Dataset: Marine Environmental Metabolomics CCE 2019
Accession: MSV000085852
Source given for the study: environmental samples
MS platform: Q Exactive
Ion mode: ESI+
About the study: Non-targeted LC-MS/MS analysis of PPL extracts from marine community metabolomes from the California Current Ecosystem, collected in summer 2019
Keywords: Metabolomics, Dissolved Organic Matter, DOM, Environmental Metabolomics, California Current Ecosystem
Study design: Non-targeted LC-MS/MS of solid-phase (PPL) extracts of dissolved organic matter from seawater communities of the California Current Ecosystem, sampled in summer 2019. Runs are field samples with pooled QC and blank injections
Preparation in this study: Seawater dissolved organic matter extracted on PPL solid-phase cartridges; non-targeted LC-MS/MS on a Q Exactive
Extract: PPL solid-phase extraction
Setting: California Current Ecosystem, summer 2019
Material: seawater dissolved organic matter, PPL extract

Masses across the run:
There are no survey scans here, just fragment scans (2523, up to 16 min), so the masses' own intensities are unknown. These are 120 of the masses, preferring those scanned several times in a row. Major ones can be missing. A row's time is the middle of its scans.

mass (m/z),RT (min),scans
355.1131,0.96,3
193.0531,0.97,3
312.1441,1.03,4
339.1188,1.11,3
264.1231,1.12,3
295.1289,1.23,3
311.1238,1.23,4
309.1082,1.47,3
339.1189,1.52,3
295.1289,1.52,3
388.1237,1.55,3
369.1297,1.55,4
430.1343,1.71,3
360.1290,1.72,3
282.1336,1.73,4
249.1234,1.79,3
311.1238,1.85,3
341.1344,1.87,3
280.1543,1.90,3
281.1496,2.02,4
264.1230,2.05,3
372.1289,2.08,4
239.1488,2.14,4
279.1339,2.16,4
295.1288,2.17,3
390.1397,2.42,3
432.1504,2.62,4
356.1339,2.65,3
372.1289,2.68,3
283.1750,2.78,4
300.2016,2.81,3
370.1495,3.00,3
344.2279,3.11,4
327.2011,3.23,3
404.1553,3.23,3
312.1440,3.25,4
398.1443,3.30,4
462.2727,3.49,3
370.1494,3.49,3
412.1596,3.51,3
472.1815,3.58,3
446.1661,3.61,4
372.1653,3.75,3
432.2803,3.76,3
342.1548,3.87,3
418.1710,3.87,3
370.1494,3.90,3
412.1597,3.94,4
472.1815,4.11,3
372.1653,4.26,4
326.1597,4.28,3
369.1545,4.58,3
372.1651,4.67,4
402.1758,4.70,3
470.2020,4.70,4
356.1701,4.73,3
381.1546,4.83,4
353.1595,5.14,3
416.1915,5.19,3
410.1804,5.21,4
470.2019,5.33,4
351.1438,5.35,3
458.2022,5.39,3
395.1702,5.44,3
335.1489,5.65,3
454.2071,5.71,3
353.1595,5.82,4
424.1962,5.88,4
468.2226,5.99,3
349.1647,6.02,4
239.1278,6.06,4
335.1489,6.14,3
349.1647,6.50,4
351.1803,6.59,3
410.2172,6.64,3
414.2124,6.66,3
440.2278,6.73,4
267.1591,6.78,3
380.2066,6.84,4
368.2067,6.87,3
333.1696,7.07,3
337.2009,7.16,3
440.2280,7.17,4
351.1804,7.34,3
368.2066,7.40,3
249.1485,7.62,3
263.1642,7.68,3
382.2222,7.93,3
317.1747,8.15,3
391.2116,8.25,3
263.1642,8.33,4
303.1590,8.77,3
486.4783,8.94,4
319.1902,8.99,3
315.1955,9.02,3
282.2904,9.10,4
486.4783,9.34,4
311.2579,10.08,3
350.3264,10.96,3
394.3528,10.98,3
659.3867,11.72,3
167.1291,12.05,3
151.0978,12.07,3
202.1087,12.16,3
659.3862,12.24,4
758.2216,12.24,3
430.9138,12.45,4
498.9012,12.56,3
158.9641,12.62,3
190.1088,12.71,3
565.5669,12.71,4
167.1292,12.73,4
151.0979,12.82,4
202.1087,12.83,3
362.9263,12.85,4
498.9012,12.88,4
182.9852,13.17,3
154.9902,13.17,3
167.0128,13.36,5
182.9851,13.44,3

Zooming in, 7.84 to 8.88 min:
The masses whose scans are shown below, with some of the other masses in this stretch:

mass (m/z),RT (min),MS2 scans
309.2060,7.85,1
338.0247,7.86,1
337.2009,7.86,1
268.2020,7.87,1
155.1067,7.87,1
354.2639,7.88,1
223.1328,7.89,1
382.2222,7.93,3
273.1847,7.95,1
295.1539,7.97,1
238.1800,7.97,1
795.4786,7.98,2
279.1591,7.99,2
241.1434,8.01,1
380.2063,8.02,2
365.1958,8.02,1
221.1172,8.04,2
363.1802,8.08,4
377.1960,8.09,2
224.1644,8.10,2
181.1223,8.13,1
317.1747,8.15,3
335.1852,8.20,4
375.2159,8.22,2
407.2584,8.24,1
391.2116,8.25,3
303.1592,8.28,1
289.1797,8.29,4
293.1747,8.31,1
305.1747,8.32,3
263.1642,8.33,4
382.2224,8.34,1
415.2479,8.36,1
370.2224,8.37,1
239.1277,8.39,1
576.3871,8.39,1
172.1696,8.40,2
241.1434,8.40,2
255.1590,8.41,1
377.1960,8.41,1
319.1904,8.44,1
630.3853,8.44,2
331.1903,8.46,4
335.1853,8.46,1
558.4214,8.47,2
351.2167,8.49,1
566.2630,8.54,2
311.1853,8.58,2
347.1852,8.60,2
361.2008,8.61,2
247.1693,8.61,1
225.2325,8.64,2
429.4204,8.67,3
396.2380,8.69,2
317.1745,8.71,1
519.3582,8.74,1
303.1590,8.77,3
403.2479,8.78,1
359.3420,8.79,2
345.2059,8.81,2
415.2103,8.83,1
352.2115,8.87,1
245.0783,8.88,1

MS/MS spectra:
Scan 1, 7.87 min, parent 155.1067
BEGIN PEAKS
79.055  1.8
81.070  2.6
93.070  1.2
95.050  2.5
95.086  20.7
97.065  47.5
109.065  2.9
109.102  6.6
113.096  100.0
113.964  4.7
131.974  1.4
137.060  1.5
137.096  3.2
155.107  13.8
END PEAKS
Ion formula C9H15O2+; adduct and structure open.
Peak assignments: 155.107: precursor | 113.096: C7H13O+ | 109.102: C8H13+ | 97.065: C6H9O+ | 95.086: C7H11+

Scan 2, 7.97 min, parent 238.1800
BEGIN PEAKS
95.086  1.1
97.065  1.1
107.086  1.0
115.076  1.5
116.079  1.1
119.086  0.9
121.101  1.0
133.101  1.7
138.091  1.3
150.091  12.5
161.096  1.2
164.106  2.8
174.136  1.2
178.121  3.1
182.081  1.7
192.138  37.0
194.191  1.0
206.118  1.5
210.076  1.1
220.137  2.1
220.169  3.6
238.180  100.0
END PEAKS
Ion formula C14H24NO2+; adduct and structure open.
Peak assignments: 238.180: precursor | 192.138: C12H18NO+ | 150.091: C9H12NO+

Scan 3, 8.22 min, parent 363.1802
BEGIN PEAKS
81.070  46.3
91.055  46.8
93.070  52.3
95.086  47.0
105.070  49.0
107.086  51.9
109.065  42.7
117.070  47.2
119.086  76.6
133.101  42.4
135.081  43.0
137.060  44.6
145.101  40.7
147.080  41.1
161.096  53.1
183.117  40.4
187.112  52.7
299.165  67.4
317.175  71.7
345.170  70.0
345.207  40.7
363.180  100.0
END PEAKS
Likely formula C20H26O6 ([M+H]+, ion C20H27O6+).
Peak assignments: 363.180: precursor | 345.170: C20H25O5+ | 317.175: C19H25O4+ | 299.165: C19H23O3+ | 187.112: C13H15O+ | 183.117: C14H15+ | 161.096: C11H13O+ | 147.080: C10H11O+ | 137.060: C8H9O2+ | 135.081: C9H11O+ | 119.086: C9H11+ | 117.070: C9H9+ | 109.065: C7H9O+ | 107.086: C8H11+ | 105.070: C8H9+ | 95.086: C7H11+ | 93.070: C7H9+ | 91.055: C7H7+ | 81.070: C6H9+

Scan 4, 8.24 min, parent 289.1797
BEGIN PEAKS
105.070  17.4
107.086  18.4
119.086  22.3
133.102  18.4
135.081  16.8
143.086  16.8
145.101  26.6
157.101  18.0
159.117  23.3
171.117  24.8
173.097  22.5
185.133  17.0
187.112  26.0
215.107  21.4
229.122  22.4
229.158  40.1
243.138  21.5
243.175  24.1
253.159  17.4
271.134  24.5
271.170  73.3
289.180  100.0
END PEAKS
Ion formula C18H25O3+; adduct and structure open.
Peak assignments: 289.180: precursor | 271.170: C18H23O2+ | 253.159: C18H21O+ | 243.175: C17H23O+ | 229.122: C15H17O2+ | 215.107: C14H15O2+ | 187.112: C13H15O+ | 185.133: C14H17+ | 173.097: C12H13O+ | 171.117: C13H15+ | 159.117: C12H15+ | 157.101: C12H13+ | 143.086: C11H11+ | 135.081: C9H11O+ | 119.086: C9H11+ | 107.086: C8H11+ | 105.070: C8H9+

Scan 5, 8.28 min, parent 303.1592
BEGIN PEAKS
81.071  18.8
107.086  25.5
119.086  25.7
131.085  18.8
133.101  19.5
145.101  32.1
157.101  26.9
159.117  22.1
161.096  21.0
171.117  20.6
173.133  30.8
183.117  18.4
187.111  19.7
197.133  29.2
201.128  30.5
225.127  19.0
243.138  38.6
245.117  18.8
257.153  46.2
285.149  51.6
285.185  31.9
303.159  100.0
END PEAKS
Ion formula C18H23O4+; adduct and structure open.
Peak assignments: 303.159: precursor | 285.149: C18H21O3+ | 201.128: C14H17O+ | 197.133: C15H17+ | 183.117: C14H15+ | 173.133: C13H17+ | 171.117: C13H15+ | 161.096: C11H13O+ | 159.117: C12H15+ | 157.101: C12H13+ | 131.085: C10H11+ | 119.086: C9H11+ | 107.086: C8H11+ | 81.071: C6H9+

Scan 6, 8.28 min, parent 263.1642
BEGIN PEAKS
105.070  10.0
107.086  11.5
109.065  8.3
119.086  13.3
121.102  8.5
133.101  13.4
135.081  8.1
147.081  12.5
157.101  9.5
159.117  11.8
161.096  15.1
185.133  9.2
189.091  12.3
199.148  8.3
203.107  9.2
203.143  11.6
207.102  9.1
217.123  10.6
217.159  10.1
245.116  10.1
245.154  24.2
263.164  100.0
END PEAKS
Ion formula C16H23O3+; adduct and structure open.
Peak assignments: 263.164: precursor | 245.154: C16H21O2+ | 217.159: C15H21O+ | 217.123: C14H17O2+ | 207.102: C12H15O3+ | 203.143: C14H19O+ | 203.107: C13H15O2+ | 199.148: C15H19+ | 189.091: C12H13O2+ | 185.133: C14H17+ | 161.096: C11H13O+ | 159.117: C12H15+ | 157.101: C12H13+ | 147.081: C10H11O+ | 135.081: C9H11O+ | 119.086: C9H11+ | 109.065: C7H9O+ | 107.086: C8H11+ | 105.070: C8H9+

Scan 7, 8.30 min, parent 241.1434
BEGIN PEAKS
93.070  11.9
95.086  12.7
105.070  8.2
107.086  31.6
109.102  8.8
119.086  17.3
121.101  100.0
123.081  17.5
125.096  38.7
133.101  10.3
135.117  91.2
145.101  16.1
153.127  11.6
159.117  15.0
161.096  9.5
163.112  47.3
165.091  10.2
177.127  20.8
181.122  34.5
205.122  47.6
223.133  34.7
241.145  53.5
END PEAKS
Likely formula C13H20O4 ([M+H]+, ion C13H21O4+).
Peak assignments: 241.145: precursor | 205.122: C13H17O2+ | 181.122: C11H17O2+ | 177.127: C12H17O+ | 165.091: C10H13O2+ | 163.112: C11H15O+ | 161.096: C11H13O+ | 159.117: C12H15+ | 153.127: C10H17O+ | 135.117: C10H15+ | 125.096: C8H13O+ | 123.081: C8H11O+ | 119.086: C9H11+ | 109.102: C8H13+ | 107.086: C8H11+ | 105.070: C8H9+ | 95.086: C7H11+ | 93.070: C7H9+

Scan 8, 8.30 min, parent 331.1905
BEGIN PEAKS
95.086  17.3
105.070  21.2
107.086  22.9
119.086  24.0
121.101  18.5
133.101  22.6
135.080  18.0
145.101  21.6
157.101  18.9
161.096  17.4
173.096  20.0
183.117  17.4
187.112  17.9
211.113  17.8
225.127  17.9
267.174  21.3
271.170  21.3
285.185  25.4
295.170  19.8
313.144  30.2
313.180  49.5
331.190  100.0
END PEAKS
Ion formula C20H27O4+; adduct and structure open.
Peak assignments: 331.190: precursor | 313.180: C20H25O3+ | 295.170: C20H23O2+ | 285.185: C19H25O2+ | 271.170: C18H23O2+ | 267.174: C19H23O+ | 225.127: C16H17O+ | 211.113: C15H15O+ | 187.112: C13H15O+ | 183.117: C14H15+ | 173.096: C12H13O+ | 161.096: C11H13O+ | 157.101: C12H13+ | 135.080: C9H11O+ | 119.086: C9H11+ | 107.086: C8H11+ | 105.070: C8H9+ | 95.086: C7H11+

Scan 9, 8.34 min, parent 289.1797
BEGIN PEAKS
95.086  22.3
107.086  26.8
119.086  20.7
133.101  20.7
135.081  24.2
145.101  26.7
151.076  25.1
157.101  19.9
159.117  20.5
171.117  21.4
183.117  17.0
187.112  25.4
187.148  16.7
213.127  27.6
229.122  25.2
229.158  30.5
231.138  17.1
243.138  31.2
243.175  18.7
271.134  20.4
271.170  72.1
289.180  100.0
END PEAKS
Ion formula C18H25O3+; adduct and structure open.
Peak assignments: 289.180: precursor | 271.170: C18H23O2+ | 243.175: C17H23O+ | 243.138: C16H19O2+ | 213.127: C15H17O+ | 187.148: C14H19+ | 187.112: C13H15O+ | 183.117: C14H15+ | 171.117: C13H15+ | 159.117: C12H15+ | 157.101: C12H13+ | 151.076: C9H11O2+ | 135.081: C9H11O+ | 119.086: C9H11+ | 107.086: C8H11+ | 95.086: C7H11+

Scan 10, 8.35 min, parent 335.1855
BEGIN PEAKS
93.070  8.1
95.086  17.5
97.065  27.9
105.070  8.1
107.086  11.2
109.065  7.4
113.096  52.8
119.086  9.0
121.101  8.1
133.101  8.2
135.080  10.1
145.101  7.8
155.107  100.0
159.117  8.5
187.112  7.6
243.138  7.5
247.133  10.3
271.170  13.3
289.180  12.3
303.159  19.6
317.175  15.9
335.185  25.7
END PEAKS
Ion formula C19H27O5+; adduct and structure open.
Peak assignments: 335.185: precursor | 271.170: C18H23O2+ | 247.133: C15H19O3+ | 187.112: C13H15O+ | 159.117: C12H15+ | 155.107: C9H15O2+ | 135.080: C9H11O+ | 119.086: C9H11+ | 113.096: C7H13O+ | 109.065: C7H9O+ | 107.086: C8H11+ | 105.070: C8H9+ | 97.065: C6H9O+ | 95.086: C7H11+ | 93.070: C7H9+

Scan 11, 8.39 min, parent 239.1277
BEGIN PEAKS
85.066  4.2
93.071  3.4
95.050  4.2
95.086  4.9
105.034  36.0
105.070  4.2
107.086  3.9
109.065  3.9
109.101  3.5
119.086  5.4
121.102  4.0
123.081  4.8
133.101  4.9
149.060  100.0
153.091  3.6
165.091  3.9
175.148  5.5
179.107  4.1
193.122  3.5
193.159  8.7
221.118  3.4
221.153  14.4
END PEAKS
Likely formula C13H18O4 ([M+H]+, ion C13H19O4+). Likely class: Benzene and substituted derivatives.
Peak assignments: 179.107: C11H15O2+ | 149.060: C9H9O2+ | 123.081: C8H11O+ | 119.086: C9H11+ | 105.070: C8H9+ | 105.034: C7H5O+ | 95.086: C7H11+ | 95.050: C6H7O+ | 85.066: C5H9O+

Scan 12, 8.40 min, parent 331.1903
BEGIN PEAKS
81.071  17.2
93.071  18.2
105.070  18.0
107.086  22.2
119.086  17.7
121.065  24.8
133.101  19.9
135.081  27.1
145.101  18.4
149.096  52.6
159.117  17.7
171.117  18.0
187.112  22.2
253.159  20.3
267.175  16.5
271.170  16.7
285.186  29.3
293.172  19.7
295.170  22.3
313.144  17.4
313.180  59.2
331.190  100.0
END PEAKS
Ion formula C20H27O4+; adduct and structure open.
Peak assignments: 331.190: precursor | 313.180: C20H25O3+ | 295.170: C20H23O2+ | 285.186: C19H25O2+ | 271.170: C18H23O2+ | 267.175: C19H23O+ | 187.112: C13H15O+ | 171.117: C13H15+ | 159.117: C12H15+ | 149.096: C10H13O+ | 135.081: C9H11O+ | 121.065: C8H9O+ | 119.086: C9H11+ | 107.086: C8H11+ | 105.070: C8H9+ | 93.071: C7H9+ | 81.071: C6H9+

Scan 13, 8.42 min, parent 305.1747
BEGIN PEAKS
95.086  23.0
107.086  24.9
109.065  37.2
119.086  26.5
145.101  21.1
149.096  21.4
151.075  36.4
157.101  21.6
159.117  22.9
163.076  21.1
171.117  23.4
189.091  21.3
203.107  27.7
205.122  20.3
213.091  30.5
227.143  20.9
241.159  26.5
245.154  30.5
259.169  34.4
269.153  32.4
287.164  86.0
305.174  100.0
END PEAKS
Losses from the precursor: H2O to 287.164, CH2O2 to 259.169, C2H4O2 to 245.154, CH2O2 + H2O to 241.159. Fragments with one fitting formula: 171.117 C13H15+, 159.117 C12H15+, 157.101 C12H13+, 119.086 C9H11+, 109.065 C7H9O+, 107.086 C8H11+, 95.086 C7H11+.

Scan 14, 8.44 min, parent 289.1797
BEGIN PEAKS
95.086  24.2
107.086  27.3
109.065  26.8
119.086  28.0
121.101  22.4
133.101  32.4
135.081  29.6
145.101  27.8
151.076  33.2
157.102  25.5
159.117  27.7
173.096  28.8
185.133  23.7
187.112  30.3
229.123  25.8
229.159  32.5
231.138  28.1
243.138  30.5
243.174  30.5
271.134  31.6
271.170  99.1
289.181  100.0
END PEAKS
Ion formula C18H25O3+; adduct and structure open.
Peak assignments: 289.181: precursor | 271.170: C18H23O2+ | 243.174: C17H23O+ | 229.159: C16H21O+ | 229.123: C15H17O2+ | 187.112: C13H15O+ | 185.133: C14H17+ | 173.096: C12H13O+ | 159.117: C12H15+ | 157.102: C12H13+ | 151.076: C9H11O2+ | 135.081: C9H11O+ | 119.086: C9H11+ | 109.065: C7H9O+ | 107.086: C8H11+ | 95.086: C7H11+

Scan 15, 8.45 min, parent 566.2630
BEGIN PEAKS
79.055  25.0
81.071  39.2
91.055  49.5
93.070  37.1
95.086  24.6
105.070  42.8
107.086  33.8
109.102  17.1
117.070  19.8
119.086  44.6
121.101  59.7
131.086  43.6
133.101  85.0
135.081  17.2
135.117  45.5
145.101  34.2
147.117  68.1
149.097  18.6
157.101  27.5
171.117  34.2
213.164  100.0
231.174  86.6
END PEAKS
A weak lead: SQMG 16:4, C25H40O11S, [M+NH4]+.
Peak assignments: 231.174: C16H23O+ | 213.164: C16H21+ | 171.117: C13H15+ | 157.101: C12H13+ | 149.097: C10H13O+ | 147.117: C11H15+ | 135.117: C10H15+ | 135.081: C9H11O+ | 131.086: C10H11+ | 119.086: C9H11+ | 117.070: C9H9+ | 109.102: C8H13+ | 107.086: C8H11+ | 105.070: C8H9+ | 95.086: C7H11+ | 93.070: C7H9+ | 91.055: C7H7+ | 81.071: C6H9+ | 79.055: C6H7+

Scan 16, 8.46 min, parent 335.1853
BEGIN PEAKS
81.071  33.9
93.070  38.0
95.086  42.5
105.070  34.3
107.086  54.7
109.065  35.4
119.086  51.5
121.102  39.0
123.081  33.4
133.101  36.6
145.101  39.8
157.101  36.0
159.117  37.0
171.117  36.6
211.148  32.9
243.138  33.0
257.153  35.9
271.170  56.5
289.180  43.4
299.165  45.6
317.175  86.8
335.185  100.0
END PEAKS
Ion formula C19H27O5+; adduct and structure open.
Peak assignments: 335.185: precursor | 299.165: C19H23O3+ | 271.170: C18H23O2+ | 211.148: C16H19+ | 171.117: C13H15+ | 159.117: C12H15+ | 157.101: C12H13+ | 123.081: C8H11O+ | 119.086: C9H11+ | 109.065: C7H9O+ | 107.086: C8H11+ | 105.070: C8H9+ | 95.086: C7H11+ | 93.070: C7H9+ | 81.071: C6H9+

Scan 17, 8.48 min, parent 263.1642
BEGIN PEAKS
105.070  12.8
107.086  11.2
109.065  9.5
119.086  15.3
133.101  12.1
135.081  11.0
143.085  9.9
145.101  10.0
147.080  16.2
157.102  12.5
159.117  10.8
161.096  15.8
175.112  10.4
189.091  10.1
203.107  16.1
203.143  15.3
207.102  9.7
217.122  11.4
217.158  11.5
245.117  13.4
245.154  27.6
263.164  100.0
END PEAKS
Ion formula C16H23O3+; adduct and structure open.
Peak assignments: 263.164: precursor | 245.154: C16H21O2+ | 217.122: C14H17O2+ | 207.102: C12H15O3+ | 203.143: C14H19O+ | 203.107: C13H15O2+ | 189.091: C12H13O2+ | 175.112: C12H15O+ | 161.096: C11H13O+ | 159.117: C12H15+ | 157.102: C12H13+ | 147.080: C10H11O+ | 143.085: C11H11+ | 135.081: C9H11O+ | 119.086: C9H11+ | 109.065: C7H9O+ | 107.086: C8H11+ | 105.070: C8H9+

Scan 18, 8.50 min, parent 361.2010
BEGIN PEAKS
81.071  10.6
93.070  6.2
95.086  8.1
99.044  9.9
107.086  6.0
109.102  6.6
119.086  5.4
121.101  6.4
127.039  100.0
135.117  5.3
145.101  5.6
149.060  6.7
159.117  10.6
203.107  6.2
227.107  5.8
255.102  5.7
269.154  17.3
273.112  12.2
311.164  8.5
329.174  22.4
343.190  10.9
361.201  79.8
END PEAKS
Likely formula C21H28O5 ([M+H]+, ion C21H29O5+).
Peak assignments: 361.201: precursor | 273.112: C16H17O4+ | 269.154: C18H21O2+ | 227.107: C15H15O2+ | 203.107: C13H15O2+ | 159.117: C12H15+ | 149.060: C9H9O2+ | 135.117: C10H15+ | 127.039: C6H7O3+ | 119.086: C9H11+ | 109.102: C8H13+ | 107.086: C8H11+ | 99.044: C5H7O2+ | 95.086: C7H11+ | 93.070: C7H9+ | 81.071: C6H9+

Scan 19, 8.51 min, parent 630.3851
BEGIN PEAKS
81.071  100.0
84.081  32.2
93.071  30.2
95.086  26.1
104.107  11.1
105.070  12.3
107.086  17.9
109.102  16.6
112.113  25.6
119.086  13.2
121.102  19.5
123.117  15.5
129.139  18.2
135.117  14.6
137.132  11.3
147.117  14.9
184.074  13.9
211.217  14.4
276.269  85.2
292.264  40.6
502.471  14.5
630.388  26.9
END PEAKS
Ion formula probably C32H56NO11+. Another ion of the same compound would help confirm this.
Peak assignments: 630.388: precursor | 292.264: C19H34NO+ | 276.269: C19H34N+ | 147.117: C11H15+ | 137.132: C10H17+ | 135.117: C10H15+ | 123.117: C9H15+ | 119.086: C9H11+ | 112.113: C7H14N+ | 109.102: C8H13+ | 107.086: C8H11+ | 105.070: C8H9+ | 104.107: C5H14NO+ | 95.086: C7H11+ | 93.071: C7H9+ | 84.081: C5H10N+ | 81.071: C6H9+

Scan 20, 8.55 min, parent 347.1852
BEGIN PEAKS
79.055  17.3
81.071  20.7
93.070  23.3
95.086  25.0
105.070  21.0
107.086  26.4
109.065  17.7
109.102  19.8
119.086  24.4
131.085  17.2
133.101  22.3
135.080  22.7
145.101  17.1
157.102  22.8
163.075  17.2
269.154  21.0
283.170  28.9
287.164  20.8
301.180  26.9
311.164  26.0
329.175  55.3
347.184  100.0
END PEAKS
Losses from the precursor: H2O to 329.175, 2 H2O to 311.164, CH2O2 to 301.180, CH2O2 + H2O to 283.170. Fragments with one fitting formula: 157.102 C12H13+, 119.086 C9H11+, 109.102 C8H13+, 109.065 C7H9O+, 107.086 C8H11+, 105.070 C8H9+, 95.086 C7H11+, 93.070 C7H9+, 81.071 C6H9+, 79.055 C6H7+.

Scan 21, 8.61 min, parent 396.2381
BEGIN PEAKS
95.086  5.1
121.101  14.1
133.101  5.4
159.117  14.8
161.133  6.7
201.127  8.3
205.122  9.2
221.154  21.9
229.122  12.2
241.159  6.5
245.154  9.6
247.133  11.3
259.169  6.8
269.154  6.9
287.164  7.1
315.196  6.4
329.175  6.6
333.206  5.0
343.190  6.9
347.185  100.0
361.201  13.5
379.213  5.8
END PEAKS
Likely formula C21H30O6 ([M+NH4]+, ion C21H34NO6+).

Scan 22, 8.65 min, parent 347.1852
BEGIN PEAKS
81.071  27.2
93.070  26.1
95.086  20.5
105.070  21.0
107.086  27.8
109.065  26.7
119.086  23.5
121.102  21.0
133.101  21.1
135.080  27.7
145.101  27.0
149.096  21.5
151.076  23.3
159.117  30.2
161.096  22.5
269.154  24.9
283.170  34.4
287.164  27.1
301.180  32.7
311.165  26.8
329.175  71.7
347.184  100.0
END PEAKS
Losses from the precursor: H2O to 329.175, CH2O2 to 301.180, C2H4O2 to 287.164, CH2O2 + H2O to 283.170. Fragments with one fitting formula: 161.096 C11H13O+, 159.117 C12H15+, 149.096 C10H13O+, 119.086 C9H11+, 109.065 C7H9O+, 107.086 C8H11+, 105.070 C8H9+, 95.086 C7H11+, 93.070 C7H9+, 81.071 C6H9+.

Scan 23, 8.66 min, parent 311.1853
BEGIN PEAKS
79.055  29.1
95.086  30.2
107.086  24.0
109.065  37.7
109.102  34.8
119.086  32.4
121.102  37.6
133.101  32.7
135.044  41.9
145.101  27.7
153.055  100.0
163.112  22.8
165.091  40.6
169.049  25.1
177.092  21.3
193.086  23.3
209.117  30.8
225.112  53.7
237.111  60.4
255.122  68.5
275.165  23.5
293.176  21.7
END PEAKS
Likely formula C17H26O5 ([M+H]+, ion C17H27O5+).
Peak assignments: 293.176: C17H25O4+ | 275.165: C17H23O3+ | 193.086: C11H13O3+ | 177.092: C11H13O2+ | 169.049: C8H9O4+ | 165.091: C10H13O2+ | 163.112: C11H15O+ | 153.055: C8H9O3+ | 135.044: C8H7O2+ | 119.086: C9H11+ | 109.102: C8H13+ | 109.065: C7H9O+ | 107.086: C8H11+ | 95.086: C7H11+ | 79.055: C6H7+

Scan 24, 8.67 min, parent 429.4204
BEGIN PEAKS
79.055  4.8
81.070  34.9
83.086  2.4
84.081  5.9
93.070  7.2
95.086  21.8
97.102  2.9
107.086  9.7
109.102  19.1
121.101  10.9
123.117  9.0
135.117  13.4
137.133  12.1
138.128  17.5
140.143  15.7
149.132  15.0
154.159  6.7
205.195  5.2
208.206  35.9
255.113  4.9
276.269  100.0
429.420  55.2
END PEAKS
Ion formula C29H53N2+; adduct and structure open.
Peak assignments: 429.420: precursor | 208.206: C14H26N+ | 205.195: C15H25+ | 154.159: C10H20N+ | 149.132: C11H17+ | 140.143: C9H18N+ | 138.128: C9H16N+ | 137.133: C10H17+ | 135.117: C10H15+ | 123.117: C9H15+ | 109.102: C8H13+ | 107.086: C8H11+ | 95.086: C7H11+ | 93.070: C7H9+ | 84.081: C5H10N+ | 81.070: C6H9+ | 79.055: C6H7+

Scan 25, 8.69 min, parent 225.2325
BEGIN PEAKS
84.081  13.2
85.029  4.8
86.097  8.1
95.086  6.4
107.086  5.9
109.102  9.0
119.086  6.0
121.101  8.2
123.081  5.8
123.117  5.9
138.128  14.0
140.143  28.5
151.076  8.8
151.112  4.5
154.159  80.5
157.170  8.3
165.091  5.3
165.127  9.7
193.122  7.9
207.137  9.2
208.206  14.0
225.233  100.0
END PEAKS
Likely formula C14H28N2 ([M+H]+, ion C14H29N2+). This scan alone may not settle the call.
Peak assignments: 225.233: precursor | 208.206: C14H26N+ | 157.170: C9H21N2+ | 154.159: C10H20N+ | 140.143: C9H18N+ | 138.128: C9H16N+ | 123.117: C9H15+ | 119.086: C9H11+ | 109.102: C8H13+ | 107.086: C8H11+ | 95.086: C7H11+ | 86.097: C5H12N+ | 84.081: C5H10N+

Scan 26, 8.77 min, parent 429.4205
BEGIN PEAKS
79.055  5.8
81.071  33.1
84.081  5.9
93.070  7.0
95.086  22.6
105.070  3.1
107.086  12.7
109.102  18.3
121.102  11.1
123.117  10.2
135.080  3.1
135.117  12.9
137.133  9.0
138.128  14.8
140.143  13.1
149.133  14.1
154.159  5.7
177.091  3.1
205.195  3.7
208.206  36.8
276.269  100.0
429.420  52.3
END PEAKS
[M+H]+ of C29H52N2; a weak lead is CC(C)=CCNCCCCN(CC=C(C)C)CC1C(C)=CCC2C(C)(C)CCCC12C or something close to it.
Peak assignments: 429.420: precursor | 276.269: C19H34N+ | 208.206: C14H26N+ | 154.159: C10H20N+ | 149.133: C11H17+ | 140.143: C9H18N+ | 138.128: C9H16N+ | 137.133: C10H17+ | 135.117: C10H15+ | 123.117: C9H15+ | 109.102: C8H13+ | 107.086: C8H11+ | 95.086: C7H11+ | 93.070: C7H9+ | 84.081: C5H10N+ | 81.071: C6H9+ | 79.055: C6H7+
Ranked candidates for C29H52N2 [M+H]+: 0.19 CC(C)=CCNCCCCN(CC=C(C)C)CC1C(C)=CCC2C(C)(C)CCCC12C | 0.10 CC(C)=CCCC(C)=CCCC(C)=CCNCCCCNCC=C(C)CCC=C(C)C (in silico) | 0.71 not listed

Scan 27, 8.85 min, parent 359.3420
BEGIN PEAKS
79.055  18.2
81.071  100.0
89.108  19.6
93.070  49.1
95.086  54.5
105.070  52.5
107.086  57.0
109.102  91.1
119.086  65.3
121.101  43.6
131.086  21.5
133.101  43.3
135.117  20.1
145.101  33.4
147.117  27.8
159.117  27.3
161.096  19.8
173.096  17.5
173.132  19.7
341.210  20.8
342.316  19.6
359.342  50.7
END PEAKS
Likely formula C24H42N2 ([M+H]+, ion C24H43N2+).
Peak assignments: 359.342: precursor | 342.316: C24H40N+ | 173.132: C13H17+ | 159.117: C12H15+ | 147.117: C11H15+ | 135.117: C10H15+ | 131.086: C10H11+ | 119.086: C9H11+ | 109.102: C8H13+ | 107.086: C8H11+ | 105.070: C8H9+ | 95.086: C7H11+ | 93.070: C7H9+ | 89.108: C4H13N2+ | 81.071: C6H9+ | 79.055: C6H7+

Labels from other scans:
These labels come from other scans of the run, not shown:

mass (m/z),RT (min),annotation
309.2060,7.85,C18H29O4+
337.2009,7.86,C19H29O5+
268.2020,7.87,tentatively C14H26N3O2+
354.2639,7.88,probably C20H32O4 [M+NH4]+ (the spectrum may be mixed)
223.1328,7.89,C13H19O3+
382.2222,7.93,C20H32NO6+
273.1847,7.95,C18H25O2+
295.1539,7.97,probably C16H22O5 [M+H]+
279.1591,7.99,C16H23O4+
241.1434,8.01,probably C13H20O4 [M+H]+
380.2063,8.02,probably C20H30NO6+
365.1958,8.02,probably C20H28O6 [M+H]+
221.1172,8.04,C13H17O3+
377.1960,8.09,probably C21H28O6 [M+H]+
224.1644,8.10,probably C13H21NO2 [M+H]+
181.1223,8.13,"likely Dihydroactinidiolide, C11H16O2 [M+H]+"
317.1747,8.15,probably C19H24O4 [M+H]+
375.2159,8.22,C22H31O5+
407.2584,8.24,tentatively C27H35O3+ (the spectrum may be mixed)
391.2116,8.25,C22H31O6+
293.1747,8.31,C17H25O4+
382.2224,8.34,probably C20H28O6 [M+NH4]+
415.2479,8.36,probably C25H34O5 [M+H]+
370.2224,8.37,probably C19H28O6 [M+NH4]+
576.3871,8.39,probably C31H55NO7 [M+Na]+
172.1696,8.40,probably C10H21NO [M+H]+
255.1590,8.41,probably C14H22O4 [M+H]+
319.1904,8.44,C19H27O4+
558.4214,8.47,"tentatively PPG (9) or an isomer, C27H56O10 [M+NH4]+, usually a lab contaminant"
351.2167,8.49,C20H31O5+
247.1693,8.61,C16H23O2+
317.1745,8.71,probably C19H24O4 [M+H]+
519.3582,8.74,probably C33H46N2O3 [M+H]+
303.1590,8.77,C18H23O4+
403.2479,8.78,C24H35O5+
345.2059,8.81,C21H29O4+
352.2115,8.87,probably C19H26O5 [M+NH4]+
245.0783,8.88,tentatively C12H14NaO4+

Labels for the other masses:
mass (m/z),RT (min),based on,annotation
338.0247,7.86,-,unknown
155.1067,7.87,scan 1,C9H15O2+
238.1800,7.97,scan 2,C14H24NO2+
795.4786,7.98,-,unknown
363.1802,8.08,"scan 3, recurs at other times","probably C20H26O6 [M+H]+ (perhaps background, or a peak's tail)"
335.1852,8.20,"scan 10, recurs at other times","C19H27O5+ (perhaps background, or a peak's tail)"
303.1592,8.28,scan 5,C18H23O4+
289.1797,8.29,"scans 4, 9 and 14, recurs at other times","C18H25O3+ (perhaps background, or a peak's tail)"
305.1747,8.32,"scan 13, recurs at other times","unknown (perhaps background, or a peak's tail)"
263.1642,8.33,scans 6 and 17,C16H23O3+
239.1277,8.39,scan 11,probably C13H18O4 [M+H]+
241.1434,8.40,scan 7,probably C13H20O4 [M+H]+
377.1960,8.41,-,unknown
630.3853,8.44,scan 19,tentatively C32H56NO11+
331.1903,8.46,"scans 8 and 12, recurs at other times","C20H27O4+ (perhaps background, or a peak's tail)"
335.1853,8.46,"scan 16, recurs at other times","C19H27O5+ (perhaps background, or a peak's tail)"
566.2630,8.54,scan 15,"tentatively SQMG 16:4, C25H40O11S [M+NH4]+"
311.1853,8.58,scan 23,probably C17H26O5 [M+H]+
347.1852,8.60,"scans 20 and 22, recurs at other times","unknown (perhaps background, or a peak's tail)"
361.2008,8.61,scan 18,probably C21H28O5 [M+H]+
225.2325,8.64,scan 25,probably C14H28N2 [M+H]+
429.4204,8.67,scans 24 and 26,"tentatively CC(C)=CCNCCCCN(CC=C(C)C)CC1C(C)=CCC2C(C)(C)CCCC12C or an isomer, C29H52N2 [M+H]+"
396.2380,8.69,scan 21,probably C21H30O6 [M+NH4]+
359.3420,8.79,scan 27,probably C24H42N2 [M+H]+
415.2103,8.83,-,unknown